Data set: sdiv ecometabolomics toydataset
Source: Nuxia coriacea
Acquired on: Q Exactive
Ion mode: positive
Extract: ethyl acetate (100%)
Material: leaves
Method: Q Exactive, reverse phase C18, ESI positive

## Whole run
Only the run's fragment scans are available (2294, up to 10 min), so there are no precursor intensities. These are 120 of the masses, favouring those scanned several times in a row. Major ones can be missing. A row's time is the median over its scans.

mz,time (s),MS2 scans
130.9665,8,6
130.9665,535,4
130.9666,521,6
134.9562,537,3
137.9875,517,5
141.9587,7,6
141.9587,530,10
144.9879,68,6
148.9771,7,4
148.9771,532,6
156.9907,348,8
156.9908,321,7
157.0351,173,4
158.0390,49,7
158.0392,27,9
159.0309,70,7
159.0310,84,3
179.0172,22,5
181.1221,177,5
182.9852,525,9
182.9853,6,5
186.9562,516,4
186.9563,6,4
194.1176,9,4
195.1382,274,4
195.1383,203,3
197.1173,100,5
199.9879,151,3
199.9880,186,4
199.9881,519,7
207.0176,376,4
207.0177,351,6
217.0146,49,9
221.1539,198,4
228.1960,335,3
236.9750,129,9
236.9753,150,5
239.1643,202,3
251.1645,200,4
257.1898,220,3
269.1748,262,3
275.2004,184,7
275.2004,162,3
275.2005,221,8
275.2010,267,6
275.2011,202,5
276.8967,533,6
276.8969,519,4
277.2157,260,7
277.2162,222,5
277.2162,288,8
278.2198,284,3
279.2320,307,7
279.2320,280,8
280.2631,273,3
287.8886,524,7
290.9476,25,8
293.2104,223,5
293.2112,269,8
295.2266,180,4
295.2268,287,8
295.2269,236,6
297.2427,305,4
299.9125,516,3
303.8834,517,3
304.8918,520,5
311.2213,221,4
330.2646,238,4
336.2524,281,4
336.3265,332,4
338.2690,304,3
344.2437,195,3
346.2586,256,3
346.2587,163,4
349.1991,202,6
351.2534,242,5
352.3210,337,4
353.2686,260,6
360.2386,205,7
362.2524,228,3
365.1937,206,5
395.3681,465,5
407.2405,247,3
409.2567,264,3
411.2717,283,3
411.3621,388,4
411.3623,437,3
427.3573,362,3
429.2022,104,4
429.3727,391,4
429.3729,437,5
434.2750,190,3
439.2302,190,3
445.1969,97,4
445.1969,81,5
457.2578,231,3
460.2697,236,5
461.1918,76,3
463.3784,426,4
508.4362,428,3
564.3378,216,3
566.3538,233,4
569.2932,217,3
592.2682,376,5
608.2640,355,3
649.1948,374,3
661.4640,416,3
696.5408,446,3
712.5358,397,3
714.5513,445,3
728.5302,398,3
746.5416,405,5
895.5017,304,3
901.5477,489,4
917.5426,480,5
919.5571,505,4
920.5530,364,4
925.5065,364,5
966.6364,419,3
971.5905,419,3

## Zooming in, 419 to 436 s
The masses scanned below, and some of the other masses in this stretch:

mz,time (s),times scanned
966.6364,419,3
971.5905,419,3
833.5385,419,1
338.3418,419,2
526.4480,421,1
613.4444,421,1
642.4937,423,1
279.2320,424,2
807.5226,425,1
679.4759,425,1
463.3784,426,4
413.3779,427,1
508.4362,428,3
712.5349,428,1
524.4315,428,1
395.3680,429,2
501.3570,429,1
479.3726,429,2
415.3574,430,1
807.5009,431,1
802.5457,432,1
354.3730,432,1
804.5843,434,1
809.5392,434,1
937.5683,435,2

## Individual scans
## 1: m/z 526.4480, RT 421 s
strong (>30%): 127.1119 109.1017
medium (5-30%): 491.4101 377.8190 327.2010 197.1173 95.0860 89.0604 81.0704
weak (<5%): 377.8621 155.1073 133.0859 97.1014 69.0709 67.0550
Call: Best ion formula, uncertain: C31H60NO5+. This ion alone may not settle the call.
Peak assignments: 491.4101 C31H55O4+ (H2O + NH3 lost); 197.1173 C11H17O3+; 127.1119 C8H15O+; 109.1017 C8H13+; 95.0860 C7H11+; 81.0704 C6H9+; 69.0709 C5H9+

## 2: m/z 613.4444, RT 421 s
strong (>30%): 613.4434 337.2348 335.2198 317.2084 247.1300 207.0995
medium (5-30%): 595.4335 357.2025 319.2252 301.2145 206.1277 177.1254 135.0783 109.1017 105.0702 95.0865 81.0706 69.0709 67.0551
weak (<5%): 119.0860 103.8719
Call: Likely formula C36H62O6 ([M+Na]+, ion C36H62NaO6+).
Peak assignments: 613.4434 precursor; 595.4335 C36H60NaO5+ (H2O lost); 337.2348 C18H34NaO4+; 335.2198 C18H32NaO4+; 319.2252 C18H32NaO3+; 317.2084 C18H30NaO3+; 301.2145 C18H30NaO2+; 207.0995 C10H16NaO3+; 177.1254 C10H18NaO+; 135.0783 C7H12NaO+; 119.0860 C9H11+; 109.1017 C8H13+; 105.0702 C8H9+; 95.0865 C7H11+; 81.0706 C6H9+; 69.0709 C5H9+; 67.0551 C5H7+

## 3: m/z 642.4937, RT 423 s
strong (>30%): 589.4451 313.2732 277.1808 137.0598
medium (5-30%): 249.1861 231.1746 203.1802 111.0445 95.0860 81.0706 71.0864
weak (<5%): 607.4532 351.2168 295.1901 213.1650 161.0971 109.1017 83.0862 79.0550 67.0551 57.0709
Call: Likely formula C36H64O8 ([M+NH4]+, ion C36H68NO8+).
Peak assignments: 351.2168 C20H31O5+; 313.2732 C19H37O3+; 295.1901 C17H27O4+; 277.1808 C17H25O3+; 249.1861 C16H25O2+; 231.1746 C16H23O+; 213.1650 C16H21+; 203.1802 C15H23+; 137.0598 C8H9O2+; 111.0445 C6H7O2+; 95.0860 C7H11+; 83.0862 C6H11+; 81.0706 C6H9+; 71.0864 C5H11+; 57.0709 C4H9+

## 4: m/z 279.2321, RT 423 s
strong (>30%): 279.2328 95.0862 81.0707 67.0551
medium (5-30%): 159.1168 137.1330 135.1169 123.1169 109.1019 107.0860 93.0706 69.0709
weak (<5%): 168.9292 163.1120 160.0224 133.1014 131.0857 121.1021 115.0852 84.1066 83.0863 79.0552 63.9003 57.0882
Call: Ion formula C18H31O2+; adduct and structure open. Likely class: Fatty Acyls.
Peak assignments: 279.2328 precursor; 163.1120 C11H15O+; 137.1330 C10H17+; 135.1169 C10H15+; 123.1169 C9H15+; 121.1021 C9H13+; 109.1019 C8H13+; 107.0860 C8H11+; 95.0862 C7H11+; 93.0706 C7H9+; 83.0863 C6H11+; 81.0707 C6H9+; 79.0552 C6H7+; 69.0709 C5H9+; 67.0551 C5H7+

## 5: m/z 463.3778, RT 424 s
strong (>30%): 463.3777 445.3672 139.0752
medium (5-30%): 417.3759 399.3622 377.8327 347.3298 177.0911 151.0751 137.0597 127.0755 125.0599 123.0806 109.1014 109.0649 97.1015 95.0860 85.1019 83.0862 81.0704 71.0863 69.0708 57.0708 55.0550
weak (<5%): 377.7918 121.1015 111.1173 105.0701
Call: Ion formula C29H51O4+; adduct and structure open.
Peak assignments: 463.3777 precursor; 445.3672 C29H49O3+ (H2O lost); 417.3759 C28H49O2+ (CH2O2 lost); 399.3622 C28H47O+ (CH2O2 + H2O lost); 177.0911 C11H13O2+; 151.0751 C9H11O2+; 139.0752 C8H11O2+; 137.0597 C8H9O2+; 127.0755 C7H11O2+; 125.0599 C7H9O2+; 123.0806 C8H11O+; 121.1015 C9H13+; 111.1173 C8H15+; 109.1014 C8H13+; 109.0649 C7H9O+; 105.0701 C8H9+; 97.1015 C7H13+; 95.0860 C7H11+; 85.1019 C6H13+; 83.0862 C6H11+; 81.0704 C6H9+; 71.0863 C5H11+; 69.0708 C5H9+; 57.0708 C4H9+; 55.0550 C4H7+

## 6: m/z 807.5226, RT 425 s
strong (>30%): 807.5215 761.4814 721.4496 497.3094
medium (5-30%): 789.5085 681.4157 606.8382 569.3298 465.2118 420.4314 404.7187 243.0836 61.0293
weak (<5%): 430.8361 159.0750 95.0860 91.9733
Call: Neutral losses: C2H6O to 761.4814. Small ions: 95.0860 C7H11+, 61.0293 C2H5O2+.

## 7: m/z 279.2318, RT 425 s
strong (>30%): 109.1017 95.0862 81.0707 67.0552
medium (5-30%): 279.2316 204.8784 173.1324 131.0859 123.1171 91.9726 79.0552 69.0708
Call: Ion formula C18H31O2+; adduct and structure open.
Peak assignments: 279.2316 precursor; 131.0859 C10H11+; 123.1171 C9H15+; 109.1017 C8H13+; 95.0862 C7H11+; 81.0707 C6H9+; 79.0552 C6H7+; 69.0708 C5H9+; 67.0552 C5H7+

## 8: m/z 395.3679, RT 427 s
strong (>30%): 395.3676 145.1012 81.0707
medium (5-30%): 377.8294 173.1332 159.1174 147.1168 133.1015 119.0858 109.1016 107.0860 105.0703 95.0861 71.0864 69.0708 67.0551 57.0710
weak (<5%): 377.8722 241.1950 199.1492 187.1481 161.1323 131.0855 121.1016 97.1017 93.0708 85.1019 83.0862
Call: Likely formula C29H50O2 ([M+H-2H2O]+, ion C29H47+).
Peak assignments: 395.3676 precursor; 241.1950 C18H25+; 199.1492 C15H19+; 187.1481 C14H19+; 173.1332 C13H17+; 161.1323 C12H17+; 159.1174 C12H15+; 147.1168 C11H15+; 145.1012 C11H13+; 133.1015 C10H13+; 131.0855 C10H11+; 121.1016 C9H13+; 119.0858 C9H11+; 109.1016 C8H13+; 107.0860 C8H11+; 105.0703 C8H9+; 97.1017 C7H13+; 95.0861 C7H11+; 93.0708 C7H9+; 85.1019 C6H13+; 83.0862 C6H11+; 81.0707 C6H9+; 71.0864 C5H11+; 69.0708 C5H9+; 67.0551 C5H7+; 57.0710 C4H9+

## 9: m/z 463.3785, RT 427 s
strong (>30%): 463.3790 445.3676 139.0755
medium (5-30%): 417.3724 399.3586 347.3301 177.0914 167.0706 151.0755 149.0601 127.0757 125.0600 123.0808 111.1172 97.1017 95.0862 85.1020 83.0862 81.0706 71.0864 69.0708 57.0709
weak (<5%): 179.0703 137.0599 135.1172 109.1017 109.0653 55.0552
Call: Ion formula C29H51O4+; adduct and structure open.
Peak assignments: 463.3790 precursor; 445.3676 C29H49O3+ (H2O lost); 417.3724 C28H49O2+ (CH2O2 lost); 179.0703 C10H11O3+; 177.0914 C11H13O2+; 167.0706 C9H11O3+; 151.0755 C9H11O2+; 149.0601 C9H9O2+; 139.0755 C8H11O2+; 137.0599 C8H9O2+; 135.1172 C10H15+; 127.0757 C7H11O2+; 125.0600 C7H9O2+; 123.0808 C8H11O+; 111.1172 C8H15+; 109.1017 C8H13+; 109.0653 C7H9O+; 97.1017 C7H13+; 95.0862 C7H11+; 85.1020 C6H13+; 83.0862 C6H11+; 81.0706 C6H9+; 71.0864 C5H11+; 69.0708 C5H9+; 57.0709 C4H9+; 55.0552 C4H7+

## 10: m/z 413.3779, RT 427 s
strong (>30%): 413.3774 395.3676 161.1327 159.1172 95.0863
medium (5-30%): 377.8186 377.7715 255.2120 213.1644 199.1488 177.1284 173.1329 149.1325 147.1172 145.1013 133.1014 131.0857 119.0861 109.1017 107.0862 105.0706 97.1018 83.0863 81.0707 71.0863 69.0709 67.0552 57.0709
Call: Appears at about the same time as scan 8, and together they fit one molecule, C29H50O2, as [M+H-2H2O]+ there and [M+H-H2O]+ here. So this ion is probably C29H49O+.
Peak assignments: 413.3774 precursor; 395.3676 C29H47+ (H2O lost); 255.2120 C19H27+; 213.1644 C16H21+; 199.1488 C15H19+; 177.1284 C12H17O+; 173.1329 C13H17+; 161.1327 C12H17+; 159.1172 C12H15+; 149.1325 C11H17+; 147.1172 C11H15+; 145.1013 C11H13+; 133.1014 C10H13+; 131.0857 C10H11+; 119.0861 C9H11+; 109.1017 C8H13+; 107.0862 C8H11+; 105.0706 C8H9+; 97.1018 C7H13+; 95.0863 C7H11+; 83.0863 C6H11+; 81.0707 C6H9+; 71.0863 C5H11+; 69.0709 C5H9+; 67.0552 C5H7+; 57.0709 C4H9+

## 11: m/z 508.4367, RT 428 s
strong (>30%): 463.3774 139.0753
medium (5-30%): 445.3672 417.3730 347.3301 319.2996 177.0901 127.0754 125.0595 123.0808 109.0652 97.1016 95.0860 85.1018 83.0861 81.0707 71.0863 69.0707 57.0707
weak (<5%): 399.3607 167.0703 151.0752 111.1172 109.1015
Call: Best ion formula, uncertain: C31H58NO4+.
Peak assignments: 463.3774 C29H51O4+ (C2H7N lost); 445.3672 C29H49O3+; 417.3730 C28H49O2+ (C3H9NO2 lost); 319.2996 C22H39O+; 167.0703 C9H11O3+; 139.0753 C8H11O2+; 127.0754 C7H11O2+; 125.0595 C7H9O2+; 123.0808 C8H11O+; 109.1015 C8H13+; 109.0652 C7H9O+; 97.1016 C7H13+; 95.0860 C7H11+; 85.1018 C6H13+; 83.0861 C6H11+; 81.0707 C6H9+; 71.0863 C5H11+; 69.0707 C5H9+; 57.0707 C4H9+

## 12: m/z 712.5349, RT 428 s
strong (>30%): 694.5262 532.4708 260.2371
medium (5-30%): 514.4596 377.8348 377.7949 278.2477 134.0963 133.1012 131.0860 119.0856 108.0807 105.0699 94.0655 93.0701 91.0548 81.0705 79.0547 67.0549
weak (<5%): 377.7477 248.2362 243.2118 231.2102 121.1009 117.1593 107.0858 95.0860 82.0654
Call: Neutral losses: H2O to 694.5262, C6H12O6 to 532.4708. Ranked ion formulas (unconfirmed): C40H74NO9+, score 0.84; C38H75NNaO9+, score 0.12. If right, neutral C40H73NO9, [M+H]+. If C40H74NO9+: fragments: 694.5262 C40H72NO8+, 278.2477 C18H32NO+, 260.2371 C18H30N+, 243.2118 C18H27+, 134.0963 C9H12N+, 133.1012 C10H13+, 131.0860 C10H11+, 119.0856 C9H11+, 108.0807 C7H10N+, 107.0858 C8H11+, 105.0699 C8H9+, 95.0860 C7H11+, 94.0655 C6H8N+, 93.0701 C7H9+, 91.0548 C7H7+, 82.0654 C5H8N+, 81.0705 C6H9+, 79.0547 C6H7+, 67.0549 C5H7+.

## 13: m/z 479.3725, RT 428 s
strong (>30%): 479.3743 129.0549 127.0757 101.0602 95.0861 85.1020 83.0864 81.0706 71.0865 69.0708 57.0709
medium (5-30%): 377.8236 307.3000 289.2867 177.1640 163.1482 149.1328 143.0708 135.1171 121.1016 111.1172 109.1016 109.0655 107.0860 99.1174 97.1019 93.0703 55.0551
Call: Best ion formula, uncertain: C29H51O5+. This ion alone may not settle the call.
Peak assignments: 479.3743 precursor; 307.3000 C21H39O+; 177.1640 C13H21+; 163.1482 C12H19+; 149.1328 C11H17+; 143.0708 C7H11O3+; 135.1171 C10H15+; 129.0549 C6H9O3+; 127.0757 C7H11O2+; 121.1016 C9H13+; 111.1172 C8H15+; 109.1016 C8H13+; 109.0655 C7H9O+; 107.0860 C8H11+; 101.0602 C5H9O2+; 99.1174 C7H15+; 97.1019 C7H13+; 95.0861 C7H11+; 93.0703 C7H9+; 85.1020 C6H13+; 83.0864 C6H11+; 81.0706 C6H9+; 71.0865 C5H11+; 69.0708 C5H9+; 57.0709 C4H9+; 55.0551 C4H7+

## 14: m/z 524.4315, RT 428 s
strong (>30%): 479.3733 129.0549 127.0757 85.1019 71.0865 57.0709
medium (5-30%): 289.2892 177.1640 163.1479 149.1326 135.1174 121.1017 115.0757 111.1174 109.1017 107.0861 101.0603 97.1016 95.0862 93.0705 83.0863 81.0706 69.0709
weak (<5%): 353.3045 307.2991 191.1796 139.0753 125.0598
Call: Best ion formula, uncertain: C31H58NO5+.
Peak assignments: 479.3733 C29H51O5+ (C2H7N lost); 353.3045 C22H41O3+; 307.2991 C21H39O+; 289.2892 C21H37+; 191.1796 C14H23+; 177.1640 C13H21+; 163.1479 C12H19+; 149.1326 C11H17+; 139.0753 C8H11O2+; 135.1174 C10H15+; 129.0549 C6H9O3+; 127.0757 C7H11O2+; 125.0598 C7H9O2+; 121.1017 C9H13+; 115.0757 C6H11O2+; 111.1174 C8H15+; 109.1017 C8H13+; 107.0861 C8H11+; 101.0603 C5H9O2+; 97.1016 C7H13+; 95.0862 C7H11+; 93.0705 C7H9+; 85.1019 C6H13+; 83.0863 C6H11+; 81.0706 C6H9+; 71.0865 C5H11+; 69.0709 C5H9+; 57.0709 C4H9+

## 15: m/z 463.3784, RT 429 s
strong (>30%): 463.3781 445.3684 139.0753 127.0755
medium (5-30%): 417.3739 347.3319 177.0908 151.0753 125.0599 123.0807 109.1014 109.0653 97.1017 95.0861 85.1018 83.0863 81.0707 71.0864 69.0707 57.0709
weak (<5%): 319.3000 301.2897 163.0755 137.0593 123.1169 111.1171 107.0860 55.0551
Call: Ion formula C29H51O4+; adduct and structure open.
Peak assignments: 463.3781 precursor; 445.3684 C29H49O3+ (H2O lost); 417.3739 C28H49O2+ (CH2O2 lost); 347.3319 C24H43O+; 319.3000 C22H39O+; 177.0908 C11H13O2+; 151.0753 C9H11O2+; 139.0753 C8H11O2+; 127.0755 C7H11O2+; 125.0599 C7H9O2+; 123.0807 C8H11O+; 111.1171 C8H15+; 109.1014 C8H13+; 109.0653 C7H9O+; 97.1017 C7H13+; 95.0861 C7H11+; 85.1018 C6H13+; 83.0863 C6H11+; 81.0707 C6H9+; 71.0864 C5H11+; 69.0707 C5H9+; 57.0709 C4H9+; 55.0551 C4H7+

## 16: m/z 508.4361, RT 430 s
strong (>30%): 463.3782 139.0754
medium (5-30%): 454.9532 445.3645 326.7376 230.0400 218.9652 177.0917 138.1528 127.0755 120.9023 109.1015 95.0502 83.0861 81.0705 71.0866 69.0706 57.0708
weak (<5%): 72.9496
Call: Ion formula C31H58NO4+; adduct and structure open.
Peak assignments: 463.3782 C29H51O4+ (C2H7N lost); 177.0917 C11H13O2+; 139.0754 C8H11O2+; 127.0755 C7H11O2+; 109.1015 C8H13+; 95.0502 C6H7O+; 83.0861 C6H11+; 81.0705 C6H9+; 71.0866 C5H11+; 69.0706 C5H9+; 57.0708 C4H9+

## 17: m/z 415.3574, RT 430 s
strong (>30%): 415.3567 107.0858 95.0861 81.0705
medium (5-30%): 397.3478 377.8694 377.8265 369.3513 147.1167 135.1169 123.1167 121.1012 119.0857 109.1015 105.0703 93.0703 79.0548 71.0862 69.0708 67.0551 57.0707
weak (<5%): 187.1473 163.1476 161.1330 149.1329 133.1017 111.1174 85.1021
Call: Ion formula C28H47O2+; adduct and structure open.
Peak assignments: 415.3567 precursor; 397.3478 C28H45O+ (H2O lost); 369.3513 C27H45+ (CH2O2 lost); 161.1330 C12H17+; 149.1329 C11H17+; 147.1167 C11H15+; 135.1169 C10H15+; 133.1017 C10H13+; 123.1167 C9H15+; 121.1012 C9H13+; 119.0857 C9H11+; 111.1174 C8H15+; 109.1015 C8H13+; 107.0858 C8H11+; 105.0703 C8H9+; 95.0861 C7H11+; 93.0703 C7H9+; 85.1021 C6H13+; 81.0705 C6H9+; 79.0548 C6H7+; 71.0862 C5H11+; 69.0708 C5H9+; 67.0551 C5H7+; 57.0707 C4H9+

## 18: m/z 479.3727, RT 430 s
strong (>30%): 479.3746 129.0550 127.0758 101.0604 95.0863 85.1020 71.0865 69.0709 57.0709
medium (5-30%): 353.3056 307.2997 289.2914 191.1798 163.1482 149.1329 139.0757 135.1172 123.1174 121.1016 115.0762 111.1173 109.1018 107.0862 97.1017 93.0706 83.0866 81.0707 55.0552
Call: Best ion formula, uncertain: C29H51O5+. This ion alone may not settle the call.
Peak assignments: 479.3746 precursor; 353.3056 C22H41O3+; 307.2997 C21H39O+; 289.2914 C21H37+; 191.1798 C14H23+; 163.1482 C12H19+; 149.1329 C11H17+; 139.0757 C8H11O2+; 135.1172 C10H15+; 129.0550 C6H9O3+; 127.0758 C7H11O2+; 123.1174 C9H15+; 121.1016 C9H13+; 115.0762 C6H11O2+; 111.1173 C8H15+; 109.1018 C8H13+; 107.0862 C8H11+; 101.0604 C5H9O2+; 97.1017 C7H13+; 95.0863 C7H11+; 93.0706 C7H9+; 85.1020 C6H13+; 83.0866 C6H11+; 81.0707 C6H9+; 71.0865 C5H11+; 69.0709 C5H9+; 57.0709 C4H9+; 55.0552 C4H7+

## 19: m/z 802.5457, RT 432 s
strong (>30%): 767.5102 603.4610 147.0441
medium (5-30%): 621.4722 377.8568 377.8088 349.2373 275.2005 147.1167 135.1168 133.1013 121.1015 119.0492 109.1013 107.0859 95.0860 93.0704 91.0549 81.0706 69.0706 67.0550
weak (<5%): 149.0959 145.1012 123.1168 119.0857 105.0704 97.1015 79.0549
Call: Neutral losses: H2O + NH3 to 767.5102. Small ions: 147.1167 C11H15+, 135.1168 C10H15+, 133.1013 C10H13+, 121.1015 C9H13+, 109.1013 C8H13+, 107.0859 C8H11+, 95.0860 C7H11+, 93.0704 C7H9+, 91.0549 C7H7+, 81.0706 C6H9+, 69.0706 C5H9+, 67.0550 C5H7+.

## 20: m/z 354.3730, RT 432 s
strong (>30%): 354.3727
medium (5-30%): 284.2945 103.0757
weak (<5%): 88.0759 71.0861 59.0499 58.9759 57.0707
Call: Tentatively N-(3-methylbutyl)octadecanamide, CCCCCCCCCCCCCCCCCC(=O)NCCC(C)C or a related isomer (C23H47NO, [M+H]+).
Peak assignments: 354.3727 precursor; 284.2945 C18H38NO+ (C5H10 lost); 88.0759 C4H10NO+; 71.0861 C5H11+; 59.0499 C3H7O+; 57.0707 C4H9+
Candidates for C23H47NO [M+H]+, with the chance of each: N-(3-methylbutyl)octadecanamide, CCCCCCCCCCCCCCCCCC(=O)NCCC(C)C (11%); CCCCCCCCCCCCCCCCCC(=O)NCC(C)CC (in silico) (4%); other (85%)

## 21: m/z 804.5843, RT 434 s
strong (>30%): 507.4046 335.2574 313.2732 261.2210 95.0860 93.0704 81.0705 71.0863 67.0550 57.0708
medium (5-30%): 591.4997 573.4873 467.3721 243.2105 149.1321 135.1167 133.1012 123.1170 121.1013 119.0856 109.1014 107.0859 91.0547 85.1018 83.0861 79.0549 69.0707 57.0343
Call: Small ions: 135.1167 C10H15+, 133.1012 C10H13+, 123.1170 C9H15+, 121.1013 C9H13+, 119.0856 C9H11+, 109.1014 C8H13+, 107.0859 C8H11+, 95.0860 C7H11+, 93.0704 C7H9+, 91.0547 C7H7+, 85.1018 C6H13+, 83.0861 C6H11+, 81.0705 C6H9+, 79.0549 C6H7+, 71.0863 C5H11+, 69.0707 C5H9+, 67.0550 C5H7+, 57.0708 C4H9+, 57.0343 C3H5O+.

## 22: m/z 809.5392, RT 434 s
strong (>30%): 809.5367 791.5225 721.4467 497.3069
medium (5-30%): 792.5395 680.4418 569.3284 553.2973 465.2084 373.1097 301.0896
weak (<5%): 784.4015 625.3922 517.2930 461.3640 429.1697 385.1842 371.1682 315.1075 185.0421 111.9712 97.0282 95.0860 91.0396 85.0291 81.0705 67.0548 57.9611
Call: Small ions: 95.0860 C7H11+, 91.0396 C3H7O3+, 85.0291 C4H5O2+, 81.0705 C6H9+.

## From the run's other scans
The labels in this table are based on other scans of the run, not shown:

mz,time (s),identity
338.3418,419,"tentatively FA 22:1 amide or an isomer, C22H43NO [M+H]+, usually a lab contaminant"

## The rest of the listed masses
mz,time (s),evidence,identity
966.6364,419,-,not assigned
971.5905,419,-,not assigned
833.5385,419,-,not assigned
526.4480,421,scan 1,tentatively C31H60NO5+
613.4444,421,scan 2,probably C36H62O6 [M+Na]+
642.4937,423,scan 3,probably C36H64O8 [M+NH4]+
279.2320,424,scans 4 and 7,C18H31O2+
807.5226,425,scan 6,not assigned
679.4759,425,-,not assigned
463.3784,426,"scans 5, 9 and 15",C29H51O4+
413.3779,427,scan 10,C29H49O+
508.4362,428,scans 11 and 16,tentatively C31H58NO4+
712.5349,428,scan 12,not assigned
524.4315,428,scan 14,tentatively C31H58NO5+
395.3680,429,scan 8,probably C29H50O2 [M+H-2H2O]+
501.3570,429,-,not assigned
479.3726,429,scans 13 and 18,tentatively C29H51O5+
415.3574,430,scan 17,C28H47O2+
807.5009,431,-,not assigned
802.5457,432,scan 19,not assigned
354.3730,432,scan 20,"tentatively N-(3-methylbutyl)octadecanamide or an isomer, C23H47NO [M+H]+"
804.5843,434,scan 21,not assigned
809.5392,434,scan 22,not assigned
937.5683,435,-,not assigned